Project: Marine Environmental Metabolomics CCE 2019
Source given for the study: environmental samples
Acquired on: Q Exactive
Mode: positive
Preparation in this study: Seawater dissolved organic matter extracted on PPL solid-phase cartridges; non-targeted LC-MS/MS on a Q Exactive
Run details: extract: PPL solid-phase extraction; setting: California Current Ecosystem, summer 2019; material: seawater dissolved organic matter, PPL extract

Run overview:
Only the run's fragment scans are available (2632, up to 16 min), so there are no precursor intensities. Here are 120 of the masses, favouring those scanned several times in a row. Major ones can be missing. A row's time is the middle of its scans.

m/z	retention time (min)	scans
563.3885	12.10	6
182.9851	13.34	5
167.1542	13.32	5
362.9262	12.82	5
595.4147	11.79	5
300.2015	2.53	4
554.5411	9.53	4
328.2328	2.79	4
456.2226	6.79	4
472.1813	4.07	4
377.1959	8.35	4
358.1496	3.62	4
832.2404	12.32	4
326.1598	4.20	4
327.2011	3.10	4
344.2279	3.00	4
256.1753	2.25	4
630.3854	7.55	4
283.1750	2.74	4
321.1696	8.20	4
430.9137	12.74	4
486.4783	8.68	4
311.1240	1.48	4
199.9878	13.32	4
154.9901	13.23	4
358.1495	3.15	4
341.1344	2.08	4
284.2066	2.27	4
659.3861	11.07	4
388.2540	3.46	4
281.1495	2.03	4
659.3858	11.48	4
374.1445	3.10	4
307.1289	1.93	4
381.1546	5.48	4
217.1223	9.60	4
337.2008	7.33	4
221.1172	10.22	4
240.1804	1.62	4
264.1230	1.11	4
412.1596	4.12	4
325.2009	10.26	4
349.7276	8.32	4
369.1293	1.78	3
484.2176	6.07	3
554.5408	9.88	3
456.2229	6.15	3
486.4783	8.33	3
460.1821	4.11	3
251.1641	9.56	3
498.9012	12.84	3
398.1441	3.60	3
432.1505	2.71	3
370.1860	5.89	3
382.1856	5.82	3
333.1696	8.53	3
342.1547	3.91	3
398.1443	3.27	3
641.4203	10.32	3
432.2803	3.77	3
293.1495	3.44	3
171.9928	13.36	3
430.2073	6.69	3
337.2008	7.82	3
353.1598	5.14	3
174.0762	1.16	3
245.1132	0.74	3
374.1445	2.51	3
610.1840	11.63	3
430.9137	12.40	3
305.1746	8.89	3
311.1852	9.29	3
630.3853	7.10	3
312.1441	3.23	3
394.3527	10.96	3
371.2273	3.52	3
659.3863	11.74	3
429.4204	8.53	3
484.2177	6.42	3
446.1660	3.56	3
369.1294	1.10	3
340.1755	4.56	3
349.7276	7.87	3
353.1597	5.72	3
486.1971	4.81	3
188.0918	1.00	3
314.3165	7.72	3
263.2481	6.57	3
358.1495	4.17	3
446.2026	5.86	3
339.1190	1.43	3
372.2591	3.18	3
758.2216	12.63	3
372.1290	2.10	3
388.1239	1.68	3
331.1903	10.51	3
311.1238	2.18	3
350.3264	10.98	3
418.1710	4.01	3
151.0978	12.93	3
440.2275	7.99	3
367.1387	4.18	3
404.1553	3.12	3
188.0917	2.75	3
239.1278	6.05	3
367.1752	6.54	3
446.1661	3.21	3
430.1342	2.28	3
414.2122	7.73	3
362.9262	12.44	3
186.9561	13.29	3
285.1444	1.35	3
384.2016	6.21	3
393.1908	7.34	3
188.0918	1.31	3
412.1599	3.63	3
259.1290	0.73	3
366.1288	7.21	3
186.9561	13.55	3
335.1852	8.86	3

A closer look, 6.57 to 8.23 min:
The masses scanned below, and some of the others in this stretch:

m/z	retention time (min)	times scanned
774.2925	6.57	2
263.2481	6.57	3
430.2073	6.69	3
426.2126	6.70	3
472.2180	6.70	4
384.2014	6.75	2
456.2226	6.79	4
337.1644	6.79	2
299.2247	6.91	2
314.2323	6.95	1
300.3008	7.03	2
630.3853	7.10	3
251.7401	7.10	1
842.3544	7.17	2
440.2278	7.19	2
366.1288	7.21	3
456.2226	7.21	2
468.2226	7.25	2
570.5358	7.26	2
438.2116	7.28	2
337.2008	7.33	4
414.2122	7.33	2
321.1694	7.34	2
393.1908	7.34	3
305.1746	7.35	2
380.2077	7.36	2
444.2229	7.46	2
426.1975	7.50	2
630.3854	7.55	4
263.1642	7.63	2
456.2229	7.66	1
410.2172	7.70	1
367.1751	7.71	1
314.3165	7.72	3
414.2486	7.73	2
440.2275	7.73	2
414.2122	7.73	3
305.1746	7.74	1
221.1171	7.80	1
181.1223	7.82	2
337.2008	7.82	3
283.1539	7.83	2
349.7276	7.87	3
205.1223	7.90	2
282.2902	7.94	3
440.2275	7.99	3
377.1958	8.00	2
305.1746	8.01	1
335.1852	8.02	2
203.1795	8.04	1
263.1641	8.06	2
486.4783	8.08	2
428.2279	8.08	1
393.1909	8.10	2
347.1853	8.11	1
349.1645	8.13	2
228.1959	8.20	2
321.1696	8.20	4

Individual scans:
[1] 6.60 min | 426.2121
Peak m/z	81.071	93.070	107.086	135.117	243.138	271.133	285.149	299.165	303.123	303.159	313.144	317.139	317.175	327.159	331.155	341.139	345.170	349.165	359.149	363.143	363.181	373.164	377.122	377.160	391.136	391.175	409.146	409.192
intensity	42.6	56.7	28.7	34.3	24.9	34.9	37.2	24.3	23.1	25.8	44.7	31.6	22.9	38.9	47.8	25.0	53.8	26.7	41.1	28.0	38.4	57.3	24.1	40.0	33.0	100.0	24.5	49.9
The ion is C21H32NO8+. Confidence 0.94.
Peaks: 391.175 C21H27O7+ loss of H2O + NH3; 377.160 C20H25O7+; 363.181 C20H27O6+ loss of CH5NO2; 359.149 C20H23O6+; 349.165 C19H25O6+ loss of C2H7NO2; 345.170 C20H25O5+; 341.139 C20H21O5+; 331.155 C19H23O5+; 327.159 C20H23O4+; 317.175 C19H25O4+; 317.139 C18H21O5+; 313.144 C19H21O4+; 299.165 C19H23O3+; 285.149 C18H21O3+; 243.138 C16H19O2+; 135.117 C10H15+; 107.086 C8H11+; 93.070 C7H9+; 81.071 C6H9+

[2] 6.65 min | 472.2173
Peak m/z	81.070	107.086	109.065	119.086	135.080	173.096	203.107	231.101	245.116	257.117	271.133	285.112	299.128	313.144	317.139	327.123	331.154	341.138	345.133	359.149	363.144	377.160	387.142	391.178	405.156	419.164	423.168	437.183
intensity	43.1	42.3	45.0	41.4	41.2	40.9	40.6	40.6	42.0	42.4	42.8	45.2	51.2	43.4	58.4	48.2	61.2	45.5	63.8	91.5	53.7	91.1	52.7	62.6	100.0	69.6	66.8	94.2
C22H34NO10+; most likely C22H30O10 as [M+NH4]+. No structure assigned. Confidence 0.96.
Peaks: 437.183 C22H29O9+ loss of H2O + NH3; 405.156 C21H25O8+; 377.160 C20H25O7+; 363.144 C19H23O7+; 345.133 C19H21O6+; 331.154 C19H23O5+; 327.123 C19H19O5+; 313.144 C19H21O4+; 257.117 C16H17O3+; 203.107 C13H15O2+; 173.096 C12H13O+; 135.080 C9H11O+; 119.086 C9H11+; 109.065 C7H9O+; 107.086 C8H11+; 81.070 C6H9+

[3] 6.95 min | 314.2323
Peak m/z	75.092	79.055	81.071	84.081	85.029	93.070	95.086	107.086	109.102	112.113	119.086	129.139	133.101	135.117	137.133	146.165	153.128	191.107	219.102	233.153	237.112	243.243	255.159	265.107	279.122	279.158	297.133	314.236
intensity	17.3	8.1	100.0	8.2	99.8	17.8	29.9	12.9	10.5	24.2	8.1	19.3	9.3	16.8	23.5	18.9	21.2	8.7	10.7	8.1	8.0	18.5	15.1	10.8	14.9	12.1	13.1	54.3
Mass differences fit C3H9N to 255.159. Ranked ion formulas (unconfirmed): C17H32NO4+, score 0.62. Assuming C17H32NO4+: peaks explained: 255.159 C14H23O4+, 153.128 C10H17O+, 137.133 C10H17+, 135.117 C10H15+, 119.086 C9H11+, 112.113 C7H14N+, 109.102 C8H13+, 107.086 C8H11+, 95.086 C7H11+, 93.070 C7H9+, 85.029 C4H5O2+, 84.081 C5H10N+, 81.071 C6H9+, 79.055 C6H7+. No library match.

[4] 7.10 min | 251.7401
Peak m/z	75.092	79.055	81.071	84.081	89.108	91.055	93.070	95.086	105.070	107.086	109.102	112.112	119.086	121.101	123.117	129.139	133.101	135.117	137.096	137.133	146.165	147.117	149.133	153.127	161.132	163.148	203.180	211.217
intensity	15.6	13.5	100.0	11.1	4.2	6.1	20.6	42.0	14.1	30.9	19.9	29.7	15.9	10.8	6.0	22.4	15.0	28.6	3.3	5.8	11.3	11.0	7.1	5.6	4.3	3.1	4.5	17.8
No formula scored well. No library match.

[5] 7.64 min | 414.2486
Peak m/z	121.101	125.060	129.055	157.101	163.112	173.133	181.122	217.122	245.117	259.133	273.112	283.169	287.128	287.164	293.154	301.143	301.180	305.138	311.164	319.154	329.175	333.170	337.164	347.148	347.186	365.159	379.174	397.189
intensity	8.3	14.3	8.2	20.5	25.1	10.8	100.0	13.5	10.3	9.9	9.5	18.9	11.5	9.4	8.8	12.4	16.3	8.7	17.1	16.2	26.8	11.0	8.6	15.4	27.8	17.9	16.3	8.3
C21H36NO7+; most likely C21H32O7 as [M+NH4]+. No structure assigned. Confidence 0.95.
Peaks: 347.186 C20H27O5+; 301.180 C19H25O3+; 283.169 C19H23O2+; 217.122 C14H17O2+; 181.122 C11H17O2+; 173.133 C13H17+; 163.112 C11H15O+; 157.101 C12H13+; 129.055 C6H9O3+; 125.060 C7H9O2+; 121.101 C9H13+

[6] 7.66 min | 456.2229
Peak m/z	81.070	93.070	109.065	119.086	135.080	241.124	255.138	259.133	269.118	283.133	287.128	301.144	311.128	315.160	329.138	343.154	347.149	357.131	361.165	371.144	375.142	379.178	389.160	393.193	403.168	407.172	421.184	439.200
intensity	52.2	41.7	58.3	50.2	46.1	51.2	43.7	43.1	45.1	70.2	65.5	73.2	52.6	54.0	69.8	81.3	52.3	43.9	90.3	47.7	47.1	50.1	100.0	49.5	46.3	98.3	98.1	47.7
C22H34NO9+; most likely C22H30O9 as [M+NH4]+. No structure assigned. Confidence 0.95.
Peaks: 407.172 C21H27O8+; 393.193 C21H29O7+ loss of CH5NO2; 389.160 C21H25O7+; 361.165 C20H25O6+; 347.149 C19H23O6+; 343.154 C20H23O5+; 329.138 C19H21O5+; 315.160 C19H23O4+; 311.128 C19H19O4+; 259.133 C16H19O3+; 241.124 C16H17O2+; 135.080 C9H11O+; 119.086 C9H11+; 109.065 C7H9O+; 93.070 C7H9+; 81.070 C6H9+

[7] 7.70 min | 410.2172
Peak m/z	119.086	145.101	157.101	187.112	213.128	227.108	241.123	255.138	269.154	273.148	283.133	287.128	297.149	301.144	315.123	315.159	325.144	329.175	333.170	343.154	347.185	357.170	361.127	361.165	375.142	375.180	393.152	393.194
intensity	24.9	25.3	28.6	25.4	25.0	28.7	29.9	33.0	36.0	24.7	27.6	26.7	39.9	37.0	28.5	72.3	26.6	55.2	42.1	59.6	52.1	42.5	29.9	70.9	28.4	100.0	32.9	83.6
C21H32NO7+; most likely C21H28O7 as [M+NH4]+. No structure assigned. Confidence 0.95.
Peaks: 375.180 C21H27O6+ loss of H2O + NH3; 361.165 C20H25O6+; 333.170 C19H25O5+ loss of C2H7NO2; 329.175 C20H25O4+; 325.144 C20H21O4+; 315.159 C19H23O4+; 315.123 C18H19O5+; 301.144 C18H21O4+; 297.149 C19H21O3+; 269.154 C18H21O2+; 213.128 C15H17O+; 187.112 C13H15O+; 157.101 C12H13+; 145.101 C11H13+; 119.086 C9H11+

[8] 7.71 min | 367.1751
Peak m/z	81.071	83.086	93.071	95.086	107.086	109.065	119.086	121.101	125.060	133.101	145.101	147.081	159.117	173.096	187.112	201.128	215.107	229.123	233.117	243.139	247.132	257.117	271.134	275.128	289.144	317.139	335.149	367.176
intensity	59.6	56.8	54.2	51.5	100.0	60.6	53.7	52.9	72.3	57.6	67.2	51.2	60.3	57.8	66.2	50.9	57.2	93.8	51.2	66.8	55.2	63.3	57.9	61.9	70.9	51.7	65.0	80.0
The ion is C19H27O7+. Confidence 1.00.
Peaks: 367.176 C19H27O7+ (precursor); 335.149 C18H23O6+ loss of CH4O; 317.139 C18H21O5+; 289.144 C17H21O4+ loss of C2H6O3; 275.128 C16H19O4+ loss of C3H8O3; 271.134 C17H19O3+; 243.139 C16H19O2+; 233.117 C14H17O3+; 229.123 C15H17O2+; 215.107 C14H15O2+; 201.128 C14H17O+; 187.112 C13H15O+; 173.096 C12H13O+; 159.117 C12H15+; 147.081 C10H11O+; 145.101 C11H13+; 125.060 C7H9O2+; 121.101 C9H13+; 119.086 C9H11+; 109.065 C7H9O+; 107.086 C8H11+; 95.086 C7H11+; 93.071 C7H9+; 83.086 C6H11+; 81.071 C6H9+

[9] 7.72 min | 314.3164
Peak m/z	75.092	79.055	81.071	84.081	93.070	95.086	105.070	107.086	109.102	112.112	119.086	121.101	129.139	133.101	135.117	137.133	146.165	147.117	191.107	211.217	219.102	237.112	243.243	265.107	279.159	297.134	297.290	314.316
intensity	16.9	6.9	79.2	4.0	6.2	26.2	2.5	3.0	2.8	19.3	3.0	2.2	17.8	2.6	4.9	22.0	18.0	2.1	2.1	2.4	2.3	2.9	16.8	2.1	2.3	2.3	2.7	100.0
C18H40N3O+; most likely C18H39N3O as [M+H]+. No structure assigned. Confidence 0.82.
Peaks: 314.316 C18H40N3O+ (precursor); 243.243 C14H31N2O+ loss of C4H9N; 146.165 C7H20N3+; 137.133 C10H17+; 135.117 C10H15+; 129.139 C7H17N2+; 112.112 C7H14N+; 95.086 C7H11+; 93.070 C7H9+; 84.081 C5H10N+; 81.071 C6H9+; 79.055 C6H7+; 75.092 C3H11N2+

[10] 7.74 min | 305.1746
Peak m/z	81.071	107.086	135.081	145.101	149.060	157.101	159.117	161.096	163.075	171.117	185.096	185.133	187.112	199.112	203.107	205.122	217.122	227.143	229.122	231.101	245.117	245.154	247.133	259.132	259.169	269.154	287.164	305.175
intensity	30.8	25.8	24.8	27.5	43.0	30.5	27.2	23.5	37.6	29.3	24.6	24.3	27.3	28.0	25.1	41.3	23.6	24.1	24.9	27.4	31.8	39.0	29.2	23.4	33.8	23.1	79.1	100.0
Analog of parthenolide (C=C1C(=O)OC2C1CCC(C)=CCCC1(C)OC21); mass difference +56.0262, +C3H4O. Likely C18H24O4, observed as [M+H]+. The link is tentative.
Peaks: 305.175 C18H25O4+ (precursor); 287.164 C18H23O3+ loss of H2O; 269.154 C18H21O2+ loss of 2 H2O; 247.133 C15H19O3+ loss of C3H6O; 245.154 C16H21O2+ loss of C2H4O2; 245.117 C15H17O3+ loss of C3H8O; 229.122 C15H17O2+ loss of C3H8O2; 227.143 C16H19O+ loss of C2H6O3; 217.122 C14H17O2+ loss of C4H8O2; 203.107 C13H15O2+; 199.112 C14H15O+; 187.112 C13H15O+; 185.133 C14H17+; 185.096 C13H13O+; 171.117 C13H15+; 161.096 C11H13O+; 159.117 C12H15+; 157.101 C12H13+; 145.101 C11H13+; 135.081 C9H11O+; 107.086 C8H11+; 81.071 C6H9+

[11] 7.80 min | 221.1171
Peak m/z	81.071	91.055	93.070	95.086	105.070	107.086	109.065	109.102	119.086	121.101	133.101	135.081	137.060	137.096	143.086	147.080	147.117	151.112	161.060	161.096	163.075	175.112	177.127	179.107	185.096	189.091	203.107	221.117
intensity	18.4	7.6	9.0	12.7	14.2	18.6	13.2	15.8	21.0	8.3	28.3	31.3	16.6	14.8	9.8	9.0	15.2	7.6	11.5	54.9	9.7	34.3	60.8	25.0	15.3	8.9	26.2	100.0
C13H17O3+; most likely C13H16O3 as [M+H]+. No structure assigned. Confidence 0.85.
Ranked candidates for C13H16O3 [M+H]+: 0.10 CC(=O)C=CC12OC1(C)C=CC(=O)C2(C)C; 0.90 something else
Peaks: 221.117 C13H17O3+ (precursor); 203.107 C13H15O2+ loss of H2O; 189.091 C12H13O2+ loss of CH4O; 185.096 C13H13O+ loss of 2 H2O; 179.107 C11H15O2+ loss of C2H2O; 177.127 C12H17O+ loss of CO2; 175.112 C12H15O+ loss of CH2O2; 163.075 C10H11O2+ loss of C3H6O; 161.096 C11H13O+ loss of C2H4O2; 161.060 C10H9O2+ loss of C3H8O; 151.112 C10H15O+ loss of C3H2O2; 147.117 C11H15+ loss of C2H2O3; 147.080 C10H11O+ loss of C3H6O2; 143.086 C11H11+ loss of C2H6O3; 137.096 C9H13O+ loss of C4H4O2; 137.060 C8H9O2+ loss of C5H8O; 135.081 C9H11O+ loss of C4H6O2; 121.101 C9H13+; 119.086 C9H11+; 109.102 C8H13+; 109.065 C7H9O+; 107.086 C8H11+; 105.070 C8H9+; 95.086 C7H11+; 93.070 C7H9+; 91.055 C7H7+; 81.071 C6H9+

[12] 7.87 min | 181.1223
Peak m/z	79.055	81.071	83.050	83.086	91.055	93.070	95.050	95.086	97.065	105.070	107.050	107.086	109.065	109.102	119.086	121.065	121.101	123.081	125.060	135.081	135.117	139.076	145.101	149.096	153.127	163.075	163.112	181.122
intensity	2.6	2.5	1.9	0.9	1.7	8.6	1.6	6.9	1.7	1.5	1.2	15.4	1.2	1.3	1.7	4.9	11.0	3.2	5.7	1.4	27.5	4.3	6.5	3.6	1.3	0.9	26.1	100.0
[M+H]+, C11H16O2, CC1(C)CCCC2(C)OC(=O)C=C12, Dihydroactinidiolide [level 2].
Peaks: 181.122 C11H17O2+ (precursor); 163.112 C11H15O+ loss of H2O; 153.127 C10H17O+ loss of CO; 145.101 C11H13+ loss of 2 H2O; 139.076 C8H11O2+ loss of C3H6; 135.117 C10H15+ loss of CH2O2; 125.060 C7H9O2+ loss of C4H8; 123.081 C8H11O+ loss of C3H6O; 121.101 C9H13+ loss of C2H4O2; 121.065 C8H9O+ loss of C3H8O; 119.086 C9H11+ loss of C2H6O2; 109.102 C8H13+ loss of C3H4O2; 107.086 C8H11+ loss of C3H6O2; 107.050 C7H7O+ loss of C4H10O; 105.070 C8H9+ loss of C3H8O2; 97.065 C6H9O+ loss of C5H8O; 95.086 C7H11+ loss of C4H6O2; 93.070 C7H9+ loss of C4H8O2; 91.055 C7H7+ loss of C4H10O2; 83.086 C6H11+ loss of C5H6O2; 81.071 C6H9+; 79.055 C6H7+

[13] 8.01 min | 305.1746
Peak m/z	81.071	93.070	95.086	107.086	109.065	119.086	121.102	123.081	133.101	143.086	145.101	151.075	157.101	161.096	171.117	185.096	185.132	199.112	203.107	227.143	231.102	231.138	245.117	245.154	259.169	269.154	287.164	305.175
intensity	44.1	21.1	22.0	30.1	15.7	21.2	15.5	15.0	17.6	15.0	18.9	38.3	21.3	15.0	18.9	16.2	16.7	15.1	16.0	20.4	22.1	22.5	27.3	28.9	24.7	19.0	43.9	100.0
The ion is C18H25O4+. Confidence 1.00.
Peaks: 305.175 C18H25O4+ (precursor); 287.164 C18H23O3+ loss of H2O; 269.154 C18H21O2+ loss of 2 H2O; 245.154 C16H21O2+ loss of C2H4O2; 245.117 C15H17O3+ loss of C3H8O; 231.138 C15H19O2+ loss of C3H6O2; 231.102 C14H15O3+ loss of C4H10O; 227.143 C16H19O+ loss of C2H6O3; 203.107 C13H15O2+; 199.112 C14H15O+; 185.132 C14H17+; 185.096 C13H13O+; 171.117 C13H15+; 161.096 C11H13O+; 157.101 C12H13+; 151.075 C9H11O2+; 145.101 C11H13+; 143.086 C11H11+; 123.081 C8H11O+; 121.102 C9H13+; 119.086 C9H11+; 109.065 C7H9O+; 107.086 C8H11+; 95.086 C7H11+; 93.070 C7H9+; 81.071 C6H9+

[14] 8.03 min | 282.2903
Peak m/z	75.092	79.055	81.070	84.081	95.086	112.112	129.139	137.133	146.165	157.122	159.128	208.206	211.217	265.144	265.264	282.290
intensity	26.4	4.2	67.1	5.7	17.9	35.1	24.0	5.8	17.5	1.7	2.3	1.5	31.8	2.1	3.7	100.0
C17H36N3+; most likely C17H35N3 as [M+H]+. No structure assigned. Confidence 0.99.
Ranked candidates for C17H35N3 [M+H]+: 0.08 CC(C)=CCCC(C)=CCNCCCNCCCCN (in silico); 0.06 CC(C)=CCCC(C)=CCNCCCCNCCCN (in silico); 0.86 something else
Peaks: 282.290 C17H36N3+ (precursor); 265.264 C17H33N2+ loss of NH3; 211.217 C13H27N2+ loss of C4H9N; 146.165 C7H20N3+; 137.133 C10H17+; 129.139 C7H17N2+; 112.112 C7H14N+; 95.086 C7H11+; 84.081 C5H10N+; 81.070 C6H9+; 79.055 C6H7+; 75.092 C3H11N2+

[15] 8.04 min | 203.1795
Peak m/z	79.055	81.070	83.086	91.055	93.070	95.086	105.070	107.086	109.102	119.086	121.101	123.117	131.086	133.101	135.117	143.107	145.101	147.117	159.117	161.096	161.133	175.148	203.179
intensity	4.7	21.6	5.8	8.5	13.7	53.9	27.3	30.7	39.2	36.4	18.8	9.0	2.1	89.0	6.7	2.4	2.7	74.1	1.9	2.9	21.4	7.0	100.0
The ion is C15H23+. Confidence 1.00.
Peaks: 203.179 C15H23+ (precursor); 175.148 C13H19+ loss of C2H4; 161.133 C12H17+ loss of C3H6; 147.117 C11H15+ loss of C4H8; 135.117 C10H15+ loss of C5H8; 123.117 C9H15+ loss of C6H8; 121.101 C9H13+ loss of C6H10; 119.086 C9H11+ loss of C6H12; 109.102 C8H13+ loss of C7H10; 107.086 C8H11+ loss of C7H12; 105.070 C8H9+ loss of C7H14; 95.086 C7H11+; 93.070 C7H9+; 91.055 C7H7+; 83.086 C6H11+; 81.070 C6H9+; 79.055 C6H7+

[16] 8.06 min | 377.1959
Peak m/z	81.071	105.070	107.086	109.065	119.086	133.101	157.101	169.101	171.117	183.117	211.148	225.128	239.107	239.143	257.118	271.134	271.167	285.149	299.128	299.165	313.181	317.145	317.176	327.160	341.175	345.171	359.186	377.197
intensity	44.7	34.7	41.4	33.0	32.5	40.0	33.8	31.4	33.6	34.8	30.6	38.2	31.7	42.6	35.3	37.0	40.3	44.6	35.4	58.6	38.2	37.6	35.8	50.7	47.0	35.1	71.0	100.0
The ion is C21H29O6+. Confidence 1.00.
Peaks: 377.197 C21H29O6+ (precursor); 359.186 C21H27O5+ loss of H2O; 345.171 C20H25O5+ loss of CH4O; 341.175 C21H25O4+ loss of 2 H2O; 327.160 C20H23O4+; 317.176 C19H25O4+ loss of C2H4O2; 313.181 C20H25O3+ loss of CH2O2 + H2O; 299.165 C19H23O3+ loss of C2H6O3; 299.128 C18H19O4+; 285.149 C18H21O3+ loss of C3H8O3; 271.134 C17H19O3+; 257.118 C16H17O3+; 239.143 C17H19O+; 225.128 C16H17O+; 211.148 C16H19+; 183.117 C14H15+; 171.117 C13H15+; 169.101 C13H13+; 157.101 C12H13+; 119.086 C9H11+; 109.065 C7H9O+; 107.086 C8H11+; 105.070 C8H9+; 81.071 C6H9+

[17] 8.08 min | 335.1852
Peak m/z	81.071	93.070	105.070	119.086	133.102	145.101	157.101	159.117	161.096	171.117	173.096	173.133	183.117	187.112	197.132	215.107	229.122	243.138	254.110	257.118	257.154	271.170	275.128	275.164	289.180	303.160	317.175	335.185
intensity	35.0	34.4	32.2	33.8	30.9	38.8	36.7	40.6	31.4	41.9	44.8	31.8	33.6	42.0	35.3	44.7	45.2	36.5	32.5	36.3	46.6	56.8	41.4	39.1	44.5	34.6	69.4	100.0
The ion is C19H27O5+. Confidence 0.99.
Peaks: 335.185 C19H27O5+ (precursor); 317.175 C19H25O4+ loss of H2O; 303.160 C18H23O4+ loss of CH4O; 289.180 C18H25O3+ loss of CH2O2; 275.164 C17H23O3+ loss of C2H4O2; 275.128 C16H19O4+ loss of C3H8O; 271.170 C18H23O2+ loss of CH2O2 + H2O; 257.154 C17H21O2+ loss of C2H6O3; 257.118 C16H17O3+; 243.138 C16H19O2+ loss of C3H8O3; 229.122 C15H17O2+; 215.107 C14H15O2+; 197.132 C15H17+; 187.112 C13H15O+; 183.117 C14H15+; 173.133 C13H17+; 173.096 C12H13O+; 171.117 C13H15+; 161.096 C11H13O+; 159.117 C12H15+; 157.101 C12H13+; 145.101 C11H13+; 119.086 C9H11+; 105.070 C8H9+; 93.070 C7H9+; 81.071 C6H9+

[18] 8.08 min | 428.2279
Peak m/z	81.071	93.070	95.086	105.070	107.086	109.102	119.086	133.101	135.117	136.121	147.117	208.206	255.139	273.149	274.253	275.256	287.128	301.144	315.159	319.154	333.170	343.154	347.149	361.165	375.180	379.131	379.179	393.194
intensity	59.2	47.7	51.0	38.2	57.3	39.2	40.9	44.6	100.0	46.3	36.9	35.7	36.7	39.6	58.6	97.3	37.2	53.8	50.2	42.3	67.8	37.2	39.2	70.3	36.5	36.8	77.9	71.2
The ion is C21H34NO8+. Confidence 0.99.
Peaks: 375.180 C21H27O6+ loss of 2 H2O + NH3; 361.165 C20H25O6+; 347.149 C19H23O6+; 333.170 C19H25O5+; 319.154 C18H23O5+; 301.144 C18H21O4+; 208.206 C14H26N+; 147.117 C11H15+; 135.117 C10H15+; 119.086 C9H11+; 109.102 C8H13+; 107.086 C8H11+; 105.070 C8H9+; 95.086 C7H11+; 93.070 C7H9+; 81.071 C6H9+

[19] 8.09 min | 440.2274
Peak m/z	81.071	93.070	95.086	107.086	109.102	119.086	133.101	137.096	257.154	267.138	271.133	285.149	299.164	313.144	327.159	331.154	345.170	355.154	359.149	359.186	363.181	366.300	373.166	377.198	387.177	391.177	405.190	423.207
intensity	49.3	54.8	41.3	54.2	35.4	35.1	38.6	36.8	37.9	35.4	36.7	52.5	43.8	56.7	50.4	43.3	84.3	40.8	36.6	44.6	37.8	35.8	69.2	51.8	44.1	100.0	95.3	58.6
C22H34NO8+; most likely C22H30O8 as [M+NH4]+. No structure assigned. Confidence 0.96.
Peaks: 391.177 C21H27O7+; 377.198 C21H29O6+ loss of CH5NO2; 373.166 C21H25O6+; 363.181 C20H27O6+ loss of C2H7NO2; 359.186 C21H27O5+; 355.154 C21H23O5+; 345.170 C20H25O5+; 331.154 C19H23O5+; 327.159 C20H23O4+; 313.144 C19H21O4+; 299.164 C19H23O3+; 257.154 C17H21O2+; 137.096 C9H13O+; 119.086 C9H11+; 109.102 C8H13+; 107.086 C8H11+; 95.086 C7H11+; 93.070 C7H9+; 81.071 C6H9+

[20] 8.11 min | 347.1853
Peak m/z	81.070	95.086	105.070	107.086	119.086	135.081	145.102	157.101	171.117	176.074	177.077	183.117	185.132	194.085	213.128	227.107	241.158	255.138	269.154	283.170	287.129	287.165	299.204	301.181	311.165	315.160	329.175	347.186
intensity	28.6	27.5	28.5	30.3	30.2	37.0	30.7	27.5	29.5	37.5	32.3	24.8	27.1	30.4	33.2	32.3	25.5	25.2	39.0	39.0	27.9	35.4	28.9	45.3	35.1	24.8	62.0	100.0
The ion is C20H27O5+. Confidence 1.00.
Peaks: 347.186 C20H27O5+ (precursor); 329.175 C20H25O4+ loss of H2O; 315.160 C19H23O4+ loss of CH4O; 311.165 C20H23O3+ loss of 2 H2O; 301.181 C19H25O3+ loss of CH2O2; 287.165 C18H23O3+ loss of C2H4O2; 287.129 C17H19O4+ loss of C3H8O; 283.170 C19H23O2+ loss of CH2O2 + H2O; 269.154 C18H21O2+ loss of C2H6O3; 255.138 C17H19O2+ loss of C3H8O3; 227.107 C15H15O2+; 213.128 C15H17O+; 185.132 C14H17+; 183.117 C14H15+; 171.117 C13H15+; 157.101 C12H13+; 145.102 C11H13+; 135.081 C9H11O+; 119.086 C9H11+; 107.086 C8H11+; 105.070 C8H9+; 95.086 C7H11+; 81.070 C6H9+

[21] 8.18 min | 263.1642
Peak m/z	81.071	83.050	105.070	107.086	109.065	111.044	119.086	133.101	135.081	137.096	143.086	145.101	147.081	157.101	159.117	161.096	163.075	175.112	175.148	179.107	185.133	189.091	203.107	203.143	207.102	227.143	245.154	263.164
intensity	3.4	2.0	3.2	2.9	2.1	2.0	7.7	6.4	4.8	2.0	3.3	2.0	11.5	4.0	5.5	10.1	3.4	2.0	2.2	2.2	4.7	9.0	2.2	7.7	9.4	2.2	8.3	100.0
The ion is C16H23O3+. Confidence 1.00.
Peaks: 263.164 C16H23O3+ (precursor); 245.154 C16H21O2+ loss of H2O; 227.143 C16H19O+ loss of 2 H2O; 207.102 C12H15O3+ loss of C4H8; 203.143 C14H19O+ loss of C2H4O2; 203.107 C13H15O2+ loss of C3H8O; 189.091 C12H13O2+ loss of C4H10O; 185.133 C14H17+ loss of C2H6O3; 179.107 C11H15O2+ loss of C5H8O; 175.148 C13H19+ loss of C3H4O3; 175.112 C12H15O+ loss of C4H8O2; 163.075 C10H11O2+; 161.096 C11H13O+; 159.117 C12H15+; 157.101 C12H13+; 147.081 C10H11O+; 145.101 C11H13+; 143.086 C11H11+; 137.096 C9H13O+; 135.081 C9H11O+; 119.086 C9H11+; 111.044 C6H7O2+; 109.065 C7H9O+; 107.086 C8H11+; 105.070 C8H9+; 83.050 C5H7O+; 81.071 C6H9+

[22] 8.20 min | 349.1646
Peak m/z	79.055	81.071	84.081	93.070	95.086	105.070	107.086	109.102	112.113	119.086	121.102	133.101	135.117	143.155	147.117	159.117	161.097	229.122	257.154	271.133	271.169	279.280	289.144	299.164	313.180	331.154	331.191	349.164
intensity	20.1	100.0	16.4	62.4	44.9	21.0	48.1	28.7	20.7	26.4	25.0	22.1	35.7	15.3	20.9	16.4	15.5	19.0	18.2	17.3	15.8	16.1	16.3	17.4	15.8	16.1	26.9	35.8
The ion is best explained as C19H25O6+.
Peaks: 349.164 C19H25O6+ (precursor); 289.144 C17H21O4+ loss of C2H4O2; 271.169 C18H23O2+ loss of CH2O4; 271.133 C17H19O3+ loss of C2H6O3; 257.154 C17H21O2+ loss of C2H4O4; 229.122 C15H17O2+; 161.097 C11H13O+; 159.117 C12H15+; 147.117 C11H15+; 135.117 C10H15+; 121.102 C9H13+; 119.086 C9H11+; 109.102 C8H13+; 107.086 C8H11+; 105.070 C8H9+; 95.086 C7H11+; 93.070 C7H9+; 81.071 C6H9+; 79.055 C6H7+

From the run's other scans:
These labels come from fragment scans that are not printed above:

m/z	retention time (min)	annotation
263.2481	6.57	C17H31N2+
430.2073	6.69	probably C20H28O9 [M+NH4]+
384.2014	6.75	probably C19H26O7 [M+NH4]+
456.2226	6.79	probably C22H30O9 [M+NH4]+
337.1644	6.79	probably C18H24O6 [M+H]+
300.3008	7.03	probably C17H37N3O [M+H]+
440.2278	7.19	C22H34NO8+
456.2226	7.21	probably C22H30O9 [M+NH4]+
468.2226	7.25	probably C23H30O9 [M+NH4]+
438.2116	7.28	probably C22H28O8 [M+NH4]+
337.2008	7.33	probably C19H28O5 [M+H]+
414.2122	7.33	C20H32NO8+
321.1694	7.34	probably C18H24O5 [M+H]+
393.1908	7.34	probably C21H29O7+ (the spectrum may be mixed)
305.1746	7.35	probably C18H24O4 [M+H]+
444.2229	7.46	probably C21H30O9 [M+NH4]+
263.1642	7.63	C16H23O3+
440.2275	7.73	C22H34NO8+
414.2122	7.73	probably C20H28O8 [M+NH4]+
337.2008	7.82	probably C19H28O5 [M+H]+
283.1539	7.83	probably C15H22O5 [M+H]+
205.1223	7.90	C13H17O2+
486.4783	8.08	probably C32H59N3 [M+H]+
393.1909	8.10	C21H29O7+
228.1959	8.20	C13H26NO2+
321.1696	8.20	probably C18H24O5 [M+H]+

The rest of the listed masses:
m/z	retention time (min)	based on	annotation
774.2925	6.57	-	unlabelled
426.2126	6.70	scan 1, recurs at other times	C21H32NO8+ (perhaps background, or a peak's tail)
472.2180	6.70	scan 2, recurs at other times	probably C22H30O10 [M+NH4]+ (perhaps background, or a peak's tail)
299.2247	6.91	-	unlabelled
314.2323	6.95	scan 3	unlabelled
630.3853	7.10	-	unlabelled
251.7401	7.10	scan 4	unlabelled
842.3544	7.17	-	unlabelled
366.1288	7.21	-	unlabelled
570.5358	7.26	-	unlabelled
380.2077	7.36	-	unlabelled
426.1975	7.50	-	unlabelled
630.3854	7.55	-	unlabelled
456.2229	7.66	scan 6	probably C22H30O9 [M+NH4]+
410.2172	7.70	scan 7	probably C21H28O7 [M+NH4]+
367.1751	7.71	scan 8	C19H27O7+
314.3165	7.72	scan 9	probably C18H39N3O [M+H]+
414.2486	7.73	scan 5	probably C21H32O7 [M+NH4]+
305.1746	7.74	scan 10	probably C18H24O4 [M+H]+
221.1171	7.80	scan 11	probably C13H16O3 [M+H]+
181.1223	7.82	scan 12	putatively Dihydroactinidiolide, C11H16O2 [M+H]+
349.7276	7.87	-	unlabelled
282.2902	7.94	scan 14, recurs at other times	probably C17H35N3 [M+H]+ (perhaps background, or a peak's tail)
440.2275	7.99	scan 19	probably C22H30O8 [M+NH4]+
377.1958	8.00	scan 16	C21H29O6+
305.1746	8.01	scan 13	C18H25O4+
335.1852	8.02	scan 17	C19H27O5+
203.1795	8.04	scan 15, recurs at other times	C15H23+ (perhaps background, or a peak's tail)
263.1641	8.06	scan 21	C16H23O3+
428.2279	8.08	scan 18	C21H34NO8+
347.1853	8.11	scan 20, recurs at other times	C20H27O5+ (perhaps background, or a peak's tail)
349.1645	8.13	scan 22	C19H25O6+